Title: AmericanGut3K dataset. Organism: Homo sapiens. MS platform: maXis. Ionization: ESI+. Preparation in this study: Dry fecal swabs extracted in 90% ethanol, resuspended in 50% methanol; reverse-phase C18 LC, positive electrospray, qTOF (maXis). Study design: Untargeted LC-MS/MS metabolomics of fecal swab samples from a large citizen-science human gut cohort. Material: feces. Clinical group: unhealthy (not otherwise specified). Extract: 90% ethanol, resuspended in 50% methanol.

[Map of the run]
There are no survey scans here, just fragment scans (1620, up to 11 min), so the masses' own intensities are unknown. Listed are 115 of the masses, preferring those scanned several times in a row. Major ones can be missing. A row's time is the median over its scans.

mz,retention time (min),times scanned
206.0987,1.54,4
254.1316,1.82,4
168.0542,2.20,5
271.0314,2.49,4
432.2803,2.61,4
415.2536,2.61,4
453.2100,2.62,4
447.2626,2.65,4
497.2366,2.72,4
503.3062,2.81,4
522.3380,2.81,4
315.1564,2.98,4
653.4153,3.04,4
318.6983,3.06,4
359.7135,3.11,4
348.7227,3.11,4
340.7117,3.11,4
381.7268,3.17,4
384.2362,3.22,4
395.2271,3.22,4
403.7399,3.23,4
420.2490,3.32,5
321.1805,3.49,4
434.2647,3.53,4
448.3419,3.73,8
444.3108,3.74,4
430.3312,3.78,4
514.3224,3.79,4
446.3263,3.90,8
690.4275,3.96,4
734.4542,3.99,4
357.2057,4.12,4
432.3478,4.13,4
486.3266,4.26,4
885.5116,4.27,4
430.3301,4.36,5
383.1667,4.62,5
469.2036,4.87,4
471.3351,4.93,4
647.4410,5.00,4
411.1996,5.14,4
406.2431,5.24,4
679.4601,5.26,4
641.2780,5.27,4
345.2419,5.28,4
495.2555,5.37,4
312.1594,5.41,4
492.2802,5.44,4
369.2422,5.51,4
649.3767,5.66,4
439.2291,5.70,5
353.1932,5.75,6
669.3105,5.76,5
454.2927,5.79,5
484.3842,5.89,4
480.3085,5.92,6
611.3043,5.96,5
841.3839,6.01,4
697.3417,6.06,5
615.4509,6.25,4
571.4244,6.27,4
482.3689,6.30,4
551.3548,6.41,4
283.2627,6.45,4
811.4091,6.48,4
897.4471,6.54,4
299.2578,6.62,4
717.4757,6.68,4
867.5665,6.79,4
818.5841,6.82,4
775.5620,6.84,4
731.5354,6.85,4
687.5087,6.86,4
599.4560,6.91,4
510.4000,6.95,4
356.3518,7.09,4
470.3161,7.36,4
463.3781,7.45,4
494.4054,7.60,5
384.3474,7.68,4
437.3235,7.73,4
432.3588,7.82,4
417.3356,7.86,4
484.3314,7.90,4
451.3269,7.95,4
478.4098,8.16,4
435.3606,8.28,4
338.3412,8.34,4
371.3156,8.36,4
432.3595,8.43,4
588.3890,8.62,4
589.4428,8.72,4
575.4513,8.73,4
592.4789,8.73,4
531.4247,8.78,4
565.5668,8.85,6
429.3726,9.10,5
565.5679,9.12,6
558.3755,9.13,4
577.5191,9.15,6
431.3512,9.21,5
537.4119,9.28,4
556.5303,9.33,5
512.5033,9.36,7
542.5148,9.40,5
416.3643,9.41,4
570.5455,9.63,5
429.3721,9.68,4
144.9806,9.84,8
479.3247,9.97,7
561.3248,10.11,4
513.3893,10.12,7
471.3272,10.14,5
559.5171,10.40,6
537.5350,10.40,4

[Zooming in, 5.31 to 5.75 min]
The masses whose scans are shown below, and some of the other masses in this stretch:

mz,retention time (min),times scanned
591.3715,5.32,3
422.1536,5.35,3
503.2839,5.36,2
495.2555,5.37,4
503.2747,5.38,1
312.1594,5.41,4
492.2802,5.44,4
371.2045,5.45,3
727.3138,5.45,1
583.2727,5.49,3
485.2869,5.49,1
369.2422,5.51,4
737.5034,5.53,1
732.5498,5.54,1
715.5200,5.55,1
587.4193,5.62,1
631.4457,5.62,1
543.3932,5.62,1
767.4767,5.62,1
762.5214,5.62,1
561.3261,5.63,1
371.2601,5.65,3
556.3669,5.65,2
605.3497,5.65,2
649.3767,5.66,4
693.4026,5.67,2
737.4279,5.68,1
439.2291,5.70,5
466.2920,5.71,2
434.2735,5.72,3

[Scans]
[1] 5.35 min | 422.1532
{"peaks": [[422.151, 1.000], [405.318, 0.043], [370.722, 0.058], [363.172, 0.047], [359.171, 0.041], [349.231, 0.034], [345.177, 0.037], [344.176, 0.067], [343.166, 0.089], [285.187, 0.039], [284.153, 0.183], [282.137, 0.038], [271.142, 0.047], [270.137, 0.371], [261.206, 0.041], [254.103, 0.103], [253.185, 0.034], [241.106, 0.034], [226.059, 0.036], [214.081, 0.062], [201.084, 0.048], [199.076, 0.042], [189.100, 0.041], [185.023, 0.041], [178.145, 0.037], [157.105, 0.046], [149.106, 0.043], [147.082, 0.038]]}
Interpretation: Tentative composition C20H25FN3O4S+.
Ranked candidates for C20H24FN3O4S [M+H]+:
CC(C)c1nc(N(C)S(C)(=O)=O)nc(-c2ccc(F)cc2)c1C=CC1OCCO1: 14%
CCOC(=O)C=Cc1c(-c2ccc(F)cc2)nc(N(C)S(C)(=O)=O)nc1C(C)C: 4%
none of these: 82%
Annotated peaks:
149.106 = C9H13N2+
157.105 = C9H17S+
199.076 = C10H12FO3+
201.084 = C9H14FN2S+
241.106 = C13H18FOS+
254.103 = C15H14N2O2+•
285.187 = C19H24FN+•
343.166 = C19H23N2O4+ loss of CH2FNS
344.176 = C19H23FN3O2+ loss of CH2O2S
363.172 = C19H24FN2O4+ loss of CHNS
422.151 = C20H25FN3O4S+ (precursor)

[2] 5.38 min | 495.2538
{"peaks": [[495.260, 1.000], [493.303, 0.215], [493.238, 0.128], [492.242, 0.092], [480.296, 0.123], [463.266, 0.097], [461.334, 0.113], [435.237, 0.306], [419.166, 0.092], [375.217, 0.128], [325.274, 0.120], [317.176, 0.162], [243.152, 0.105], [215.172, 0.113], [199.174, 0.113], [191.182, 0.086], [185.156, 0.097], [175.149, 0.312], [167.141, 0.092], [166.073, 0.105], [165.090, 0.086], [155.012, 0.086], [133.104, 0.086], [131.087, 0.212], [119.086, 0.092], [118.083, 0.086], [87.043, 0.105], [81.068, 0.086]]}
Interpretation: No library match. Formula: undetermined. Low-mass fragments fit 119.086 C9H11+, 87.043 C4H7O2+.

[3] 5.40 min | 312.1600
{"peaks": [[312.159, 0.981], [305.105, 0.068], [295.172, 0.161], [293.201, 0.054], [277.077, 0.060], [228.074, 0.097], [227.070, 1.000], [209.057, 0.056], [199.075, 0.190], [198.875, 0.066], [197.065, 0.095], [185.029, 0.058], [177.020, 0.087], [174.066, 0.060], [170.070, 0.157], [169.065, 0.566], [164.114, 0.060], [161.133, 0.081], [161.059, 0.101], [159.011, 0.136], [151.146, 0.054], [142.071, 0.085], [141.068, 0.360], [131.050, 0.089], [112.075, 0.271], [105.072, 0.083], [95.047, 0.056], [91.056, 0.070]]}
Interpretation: [M+H]+ of C19H21NO3; best candidate, uncertain: Piperettine, O=C(C=CC=CC=Cc1ccc2c(c1)OCO2)N1CCCCC1. Class: Benzodioxoles. A better scan would help confirm this.
Ranked candidates for C19H21NO3 [M+H]+:
Piperettine, O=C(C=CC=CC=Cc1ccc2c(c1)OCO2)N1CCCCC1: 61%
none of these: 39%
Annotated peaks:
112.075 = C6H10NO+
161.059 = C10H9O2+
169.065 = C12H9O+
199.075 = C13H11O2+
227.070 = C14H11O3+ loss of C5H11N
312.159 = C19H22NO3+ (precursor)

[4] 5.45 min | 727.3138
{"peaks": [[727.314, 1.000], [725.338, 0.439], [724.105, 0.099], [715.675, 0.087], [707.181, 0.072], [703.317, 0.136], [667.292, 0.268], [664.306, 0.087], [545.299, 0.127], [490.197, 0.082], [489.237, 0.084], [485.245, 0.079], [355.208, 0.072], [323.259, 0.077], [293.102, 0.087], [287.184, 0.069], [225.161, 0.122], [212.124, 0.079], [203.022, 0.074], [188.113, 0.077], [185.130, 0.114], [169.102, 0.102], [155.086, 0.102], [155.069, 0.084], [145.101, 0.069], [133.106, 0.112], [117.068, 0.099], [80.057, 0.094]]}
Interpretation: Tentative composition C33H52NaO16+. This ion alone may not settle the call.

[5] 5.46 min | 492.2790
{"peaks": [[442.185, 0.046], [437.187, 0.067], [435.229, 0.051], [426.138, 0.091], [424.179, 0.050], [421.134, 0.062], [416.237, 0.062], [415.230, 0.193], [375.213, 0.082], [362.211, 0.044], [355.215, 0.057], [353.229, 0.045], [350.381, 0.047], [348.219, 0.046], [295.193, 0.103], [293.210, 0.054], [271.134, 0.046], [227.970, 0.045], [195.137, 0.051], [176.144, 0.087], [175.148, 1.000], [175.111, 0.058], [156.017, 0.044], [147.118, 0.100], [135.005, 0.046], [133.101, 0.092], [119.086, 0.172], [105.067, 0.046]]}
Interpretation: C23H42NO10+; most likely C23H38O10 as [M+NH4]+. No structure assigned. A better scan would help confirm this.
Annotated peaks:
119.086 = C9H11+
133.101 = C10H13+
175.111 = C12H15O+
175.148 = C13H19+
195.137 = C12H19O2+
293.210 = C18H29O3+
295.193 = C20H25NO+•
415.230 = C21H35O8+ loss of C2H7NO2

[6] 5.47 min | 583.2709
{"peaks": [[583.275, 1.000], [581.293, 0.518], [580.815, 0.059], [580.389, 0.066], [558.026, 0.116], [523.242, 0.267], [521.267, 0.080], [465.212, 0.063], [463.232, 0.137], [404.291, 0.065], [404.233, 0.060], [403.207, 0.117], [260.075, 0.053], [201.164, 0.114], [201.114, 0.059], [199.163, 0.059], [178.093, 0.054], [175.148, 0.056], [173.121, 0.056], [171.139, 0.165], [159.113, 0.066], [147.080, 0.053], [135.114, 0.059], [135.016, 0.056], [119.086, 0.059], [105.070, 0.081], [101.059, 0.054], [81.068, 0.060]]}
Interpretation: Tentative composition C27H44NaO12+. A better scan would help confirm this.

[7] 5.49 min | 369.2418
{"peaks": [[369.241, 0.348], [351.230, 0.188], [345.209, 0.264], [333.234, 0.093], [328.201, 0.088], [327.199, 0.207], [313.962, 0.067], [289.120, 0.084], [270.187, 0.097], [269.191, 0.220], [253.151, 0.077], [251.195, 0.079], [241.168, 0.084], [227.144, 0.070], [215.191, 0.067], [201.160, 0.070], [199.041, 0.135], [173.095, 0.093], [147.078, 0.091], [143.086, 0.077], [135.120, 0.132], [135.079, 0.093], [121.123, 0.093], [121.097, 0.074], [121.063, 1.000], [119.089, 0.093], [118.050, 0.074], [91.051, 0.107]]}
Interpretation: The ion is C24H33O3+. A better scan would help confirm this. Some main peaks are unassigned, so the spectrum may be mixed.

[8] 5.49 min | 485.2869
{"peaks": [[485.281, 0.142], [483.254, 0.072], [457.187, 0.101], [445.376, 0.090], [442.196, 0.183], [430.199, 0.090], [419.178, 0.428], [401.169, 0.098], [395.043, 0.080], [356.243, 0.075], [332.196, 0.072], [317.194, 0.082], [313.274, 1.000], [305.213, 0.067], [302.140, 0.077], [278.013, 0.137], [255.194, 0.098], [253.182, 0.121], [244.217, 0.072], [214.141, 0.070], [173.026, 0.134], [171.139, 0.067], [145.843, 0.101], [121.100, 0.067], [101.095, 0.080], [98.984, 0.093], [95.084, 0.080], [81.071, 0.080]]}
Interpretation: Tentatively the lipid LPG 16:0 (C22H45O9P, [M+H]+).

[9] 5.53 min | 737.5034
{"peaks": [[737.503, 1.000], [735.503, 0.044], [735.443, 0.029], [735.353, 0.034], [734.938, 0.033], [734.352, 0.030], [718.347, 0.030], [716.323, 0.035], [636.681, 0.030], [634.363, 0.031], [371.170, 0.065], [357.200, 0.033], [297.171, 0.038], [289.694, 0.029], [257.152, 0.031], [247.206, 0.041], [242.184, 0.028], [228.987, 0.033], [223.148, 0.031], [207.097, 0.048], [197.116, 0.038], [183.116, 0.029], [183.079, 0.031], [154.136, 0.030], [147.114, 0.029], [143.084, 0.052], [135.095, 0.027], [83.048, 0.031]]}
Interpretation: Tentative composition C36H74NaO13+. This ion alone may not settle the call.

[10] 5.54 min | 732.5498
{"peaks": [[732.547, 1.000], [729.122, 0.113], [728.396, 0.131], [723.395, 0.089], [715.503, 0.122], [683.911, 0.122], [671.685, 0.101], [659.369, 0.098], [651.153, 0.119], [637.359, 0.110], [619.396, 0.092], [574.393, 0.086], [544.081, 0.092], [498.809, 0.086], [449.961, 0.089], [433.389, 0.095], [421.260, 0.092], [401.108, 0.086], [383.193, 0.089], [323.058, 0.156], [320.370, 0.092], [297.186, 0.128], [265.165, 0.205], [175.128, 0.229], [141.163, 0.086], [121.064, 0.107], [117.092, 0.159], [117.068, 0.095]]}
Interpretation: Tentative composition C36H78NO13+. A better scan would help confirm this.

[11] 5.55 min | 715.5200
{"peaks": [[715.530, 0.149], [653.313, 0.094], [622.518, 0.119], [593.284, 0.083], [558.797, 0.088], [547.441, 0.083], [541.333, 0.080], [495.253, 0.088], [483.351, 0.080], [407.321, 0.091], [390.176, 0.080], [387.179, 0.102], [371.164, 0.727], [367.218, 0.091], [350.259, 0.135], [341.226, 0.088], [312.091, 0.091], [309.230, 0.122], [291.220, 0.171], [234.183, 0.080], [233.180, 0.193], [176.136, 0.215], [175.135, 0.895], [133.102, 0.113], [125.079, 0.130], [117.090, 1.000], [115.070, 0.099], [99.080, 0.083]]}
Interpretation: The ion is C36H75O13+. A better scan would help confirm this.

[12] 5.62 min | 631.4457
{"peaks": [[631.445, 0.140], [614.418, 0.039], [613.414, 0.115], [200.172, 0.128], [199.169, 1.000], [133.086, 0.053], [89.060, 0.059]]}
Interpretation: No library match. Ranked ion formulas (unconfirmed): C40H59N2O4+ 0.17. Low-mass fragments fit 89.060 C4H9O2+.

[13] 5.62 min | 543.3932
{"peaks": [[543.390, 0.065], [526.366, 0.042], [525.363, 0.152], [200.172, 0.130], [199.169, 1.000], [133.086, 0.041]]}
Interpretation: Tentative composition C36H51N2O2+. This ion alone may not settle the call.
Annotated peaks:
199.169 = C12H23O2+
543.390 = C36H51N2O2+ (precursor)

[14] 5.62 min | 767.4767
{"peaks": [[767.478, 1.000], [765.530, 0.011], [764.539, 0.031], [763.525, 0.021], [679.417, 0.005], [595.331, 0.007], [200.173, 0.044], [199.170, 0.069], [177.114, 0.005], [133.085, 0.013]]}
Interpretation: [M+Na]+ of C36H72O15; best candidate, uncertain: CCCCCCCCCC(=O)OCCOCCOCCOCCOCCOCCOCCOCCOCCOCCOCCOCCOCCO.

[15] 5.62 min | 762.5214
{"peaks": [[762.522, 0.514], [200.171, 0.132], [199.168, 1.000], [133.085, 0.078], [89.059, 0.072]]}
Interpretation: Appears at about the same time as scan 14, and the two masses fit one molecule, C36H72O15, as [M+Na]+ there and [M+NH4]+ here. Likely CCCCCCCCCC(=O)OCCOCCOCCOCCOCCOCCOCCOCCOCCOCCOCCOCCOCCO (C36H72O15, [M+NH4]+).
Ranked candidates for C36H72O15 [M+NH4]+:
CCCCCCCCCC(=O)OCCOCCOCCOCCOCCOCCOCCOCCOCCOCCOCCOCCOCCO: 73%
none of these: 27%
Annotated peaks:
89.059 = C4H9O2+
133.085 = C6H13O3+
199.168 = C12H23O2+
762.522 = C36H76NO15+ (precursor)

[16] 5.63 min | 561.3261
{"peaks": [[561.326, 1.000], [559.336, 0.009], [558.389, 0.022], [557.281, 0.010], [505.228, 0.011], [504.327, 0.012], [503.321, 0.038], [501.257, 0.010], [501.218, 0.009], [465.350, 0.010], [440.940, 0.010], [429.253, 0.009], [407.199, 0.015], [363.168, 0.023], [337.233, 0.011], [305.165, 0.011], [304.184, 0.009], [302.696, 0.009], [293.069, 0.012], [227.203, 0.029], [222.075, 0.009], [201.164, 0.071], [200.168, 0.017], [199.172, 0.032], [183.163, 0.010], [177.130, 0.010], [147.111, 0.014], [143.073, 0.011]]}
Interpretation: The ion is C26H50NaO11+. A better scan would help confirm this.

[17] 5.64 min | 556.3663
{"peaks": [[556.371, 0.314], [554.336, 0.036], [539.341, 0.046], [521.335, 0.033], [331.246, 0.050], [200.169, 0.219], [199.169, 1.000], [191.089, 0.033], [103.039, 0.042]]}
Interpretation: Tentative composition C26H54NO11+. A better scan would help confirm this.
Annotated peaks:
103.039 = C4H7O3+
199.169 = C12H23O2+
331.246 = C18H35O5+
539.341 = C26H51O11+ loss of NH3
556.371 = C26H54NO11+ (precursor)

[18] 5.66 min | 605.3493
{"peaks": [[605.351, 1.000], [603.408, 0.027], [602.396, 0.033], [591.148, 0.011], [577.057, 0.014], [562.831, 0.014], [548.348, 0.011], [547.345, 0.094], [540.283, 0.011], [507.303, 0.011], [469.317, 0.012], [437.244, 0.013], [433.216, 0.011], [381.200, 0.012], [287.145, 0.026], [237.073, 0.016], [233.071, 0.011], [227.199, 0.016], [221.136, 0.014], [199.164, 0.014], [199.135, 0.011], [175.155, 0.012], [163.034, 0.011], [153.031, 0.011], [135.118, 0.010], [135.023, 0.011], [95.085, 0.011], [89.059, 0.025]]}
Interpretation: The ion is C28H54NaO12+. A better scan would help confirm this.

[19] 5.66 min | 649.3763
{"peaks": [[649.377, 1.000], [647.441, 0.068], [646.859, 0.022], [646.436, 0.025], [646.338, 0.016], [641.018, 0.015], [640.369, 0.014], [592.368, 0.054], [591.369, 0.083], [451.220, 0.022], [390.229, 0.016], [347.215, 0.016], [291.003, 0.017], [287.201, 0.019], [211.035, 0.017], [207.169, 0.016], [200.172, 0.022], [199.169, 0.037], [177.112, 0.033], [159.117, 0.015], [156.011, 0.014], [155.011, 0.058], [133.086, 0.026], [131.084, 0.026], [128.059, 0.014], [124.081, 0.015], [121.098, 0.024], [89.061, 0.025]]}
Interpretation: Tentative composition C30H58NaO13+. A better scan would help confirm this.

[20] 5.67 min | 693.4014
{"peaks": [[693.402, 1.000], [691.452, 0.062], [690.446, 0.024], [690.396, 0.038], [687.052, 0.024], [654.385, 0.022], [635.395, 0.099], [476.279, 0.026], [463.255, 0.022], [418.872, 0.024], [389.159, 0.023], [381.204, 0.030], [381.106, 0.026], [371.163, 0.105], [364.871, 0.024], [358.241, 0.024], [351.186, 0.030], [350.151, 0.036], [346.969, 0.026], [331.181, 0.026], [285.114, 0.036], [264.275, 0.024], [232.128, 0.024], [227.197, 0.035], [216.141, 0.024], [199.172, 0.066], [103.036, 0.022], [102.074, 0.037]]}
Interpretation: Tentative composition C32H62NaO14+. This ion alone may not settle the call.

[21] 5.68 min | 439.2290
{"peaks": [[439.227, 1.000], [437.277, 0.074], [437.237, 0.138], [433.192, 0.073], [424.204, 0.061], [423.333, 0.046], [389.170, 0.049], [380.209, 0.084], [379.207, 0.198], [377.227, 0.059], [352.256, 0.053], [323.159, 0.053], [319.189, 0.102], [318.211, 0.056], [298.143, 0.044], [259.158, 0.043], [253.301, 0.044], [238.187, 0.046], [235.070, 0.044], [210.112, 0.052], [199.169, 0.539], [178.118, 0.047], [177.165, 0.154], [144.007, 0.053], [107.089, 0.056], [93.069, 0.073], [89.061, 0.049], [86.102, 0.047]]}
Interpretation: Tentative composition C21H36NaO8+. A better scan would help confirm this.
Annotated peaks:
89.061 = C4H9O2+
93.069 = C7H9+
199.169 = C12H23O2+
377.227 = C20H34NaO5+ loss of CH2O3
379.207 = C19H32NaO6+ loss of C2H4O2
424.204 = C20H33NaO8+•
439.227 = C21H36NaO8+ (precursor)

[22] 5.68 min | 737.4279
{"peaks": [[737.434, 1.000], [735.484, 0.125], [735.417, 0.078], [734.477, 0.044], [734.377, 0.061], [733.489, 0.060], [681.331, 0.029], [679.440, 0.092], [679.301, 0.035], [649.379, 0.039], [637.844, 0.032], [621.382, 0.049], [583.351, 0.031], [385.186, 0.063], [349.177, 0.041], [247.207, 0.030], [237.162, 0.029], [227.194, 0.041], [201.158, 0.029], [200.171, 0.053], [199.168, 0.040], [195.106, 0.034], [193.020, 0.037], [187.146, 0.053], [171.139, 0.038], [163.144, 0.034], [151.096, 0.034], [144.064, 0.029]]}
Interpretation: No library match. Formula: undetermined. Low-mass fragments fit 171.139 C10H19O2+, 144.064 C6H10NO3+.

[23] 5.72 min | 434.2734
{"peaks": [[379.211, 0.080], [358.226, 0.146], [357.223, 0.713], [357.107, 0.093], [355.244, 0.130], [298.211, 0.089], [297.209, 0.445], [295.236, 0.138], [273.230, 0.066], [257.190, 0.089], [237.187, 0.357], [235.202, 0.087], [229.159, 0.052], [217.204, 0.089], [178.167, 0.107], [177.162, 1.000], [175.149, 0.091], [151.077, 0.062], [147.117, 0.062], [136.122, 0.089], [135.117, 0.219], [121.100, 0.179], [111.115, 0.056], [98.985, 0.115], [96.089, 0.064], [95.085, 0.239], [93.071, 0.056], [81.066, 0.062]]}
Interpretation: The ion is C21H40NO8+. A better scan would help confirm this.

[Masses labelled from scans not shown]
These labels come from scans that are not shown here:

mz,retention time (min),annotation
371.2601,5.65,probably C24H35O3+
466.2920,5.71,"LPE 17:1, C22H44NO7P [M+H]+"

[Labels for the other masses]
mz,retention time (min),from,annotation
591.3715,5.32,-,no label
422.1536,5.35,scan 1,tentatively C20H25FN3O4S+
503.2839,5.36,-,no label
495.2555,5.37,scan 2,no label
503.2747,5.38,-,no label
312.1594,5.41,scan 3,"tentatively Piperettine, C19H21NO3 [M+H]+"
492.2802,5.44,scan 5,probably C23H38O10 [M+NH4]+
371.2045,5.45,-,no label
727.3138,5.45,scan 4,tentatively C33H52NaO16+
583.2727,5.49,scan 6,tentatively C27H44NaO12+
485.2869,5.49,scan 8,"tentatively LPG 16:0, C22H45O9P [M+H]+"
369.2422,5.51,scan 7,probably C24H33O3+ (the spectrum may be mixed)
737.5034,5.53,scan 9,tentatively C36H74NaO13+
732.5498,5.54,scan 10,tentatively C36H78NO13+
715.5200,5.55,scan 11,probably C36H75O13+
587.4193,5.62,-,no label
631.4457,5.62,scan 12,no label
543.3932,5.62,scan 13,tentatively C36H51N2O2+
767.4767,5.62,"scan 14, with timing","probably [M+Na]+ of the molecule that gives 762.5214 (C36H72O15), usually a lab contaminant"
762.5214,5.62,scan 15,"likely CCCCCCCCCC(=O)OCCOCCOCCOCCOCCOCCOCCOCCOCCOCCOCCOCCOCCO, C36H72O15 [M+NH4]+, usually a lab contaminant"
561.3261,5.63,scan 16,"probably C26H50NaO11+, in a PEG-type series, so probably a contaminant"
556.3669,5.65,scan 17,tentatively C26H54NO11+
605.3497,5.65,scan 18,"probably C28H54NaO12+, in a PEG-type series, so probably a contaminant"
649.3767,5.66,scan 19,"tentatively C30H58NaO13+, in a PEG-type series, so probably a contaminant"
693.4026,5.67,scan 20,"tentatively C32H62NaO14+, in a PEG-type series, so probably a contaminant"
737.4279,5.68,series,"likely a PEG-type polymer or detergent, in a series 44.026 Da apart in neutral mass"
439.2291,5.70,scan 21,tentatively C21H36NaO8+
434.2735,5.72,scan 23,probably C21H40NO8+

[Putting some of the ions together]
- At 5.62 min, 2 masses probably come from one molecule, likely CCCCCCCCCC(=O)OCCOCCOCCOCCOCCOCCOCCOCCOCCOCCOCCOCCOCCO (C36H72O15), usually a lab contaminant: 762.5214 [M+NH4]+ and 767.4767 [M+Na]+.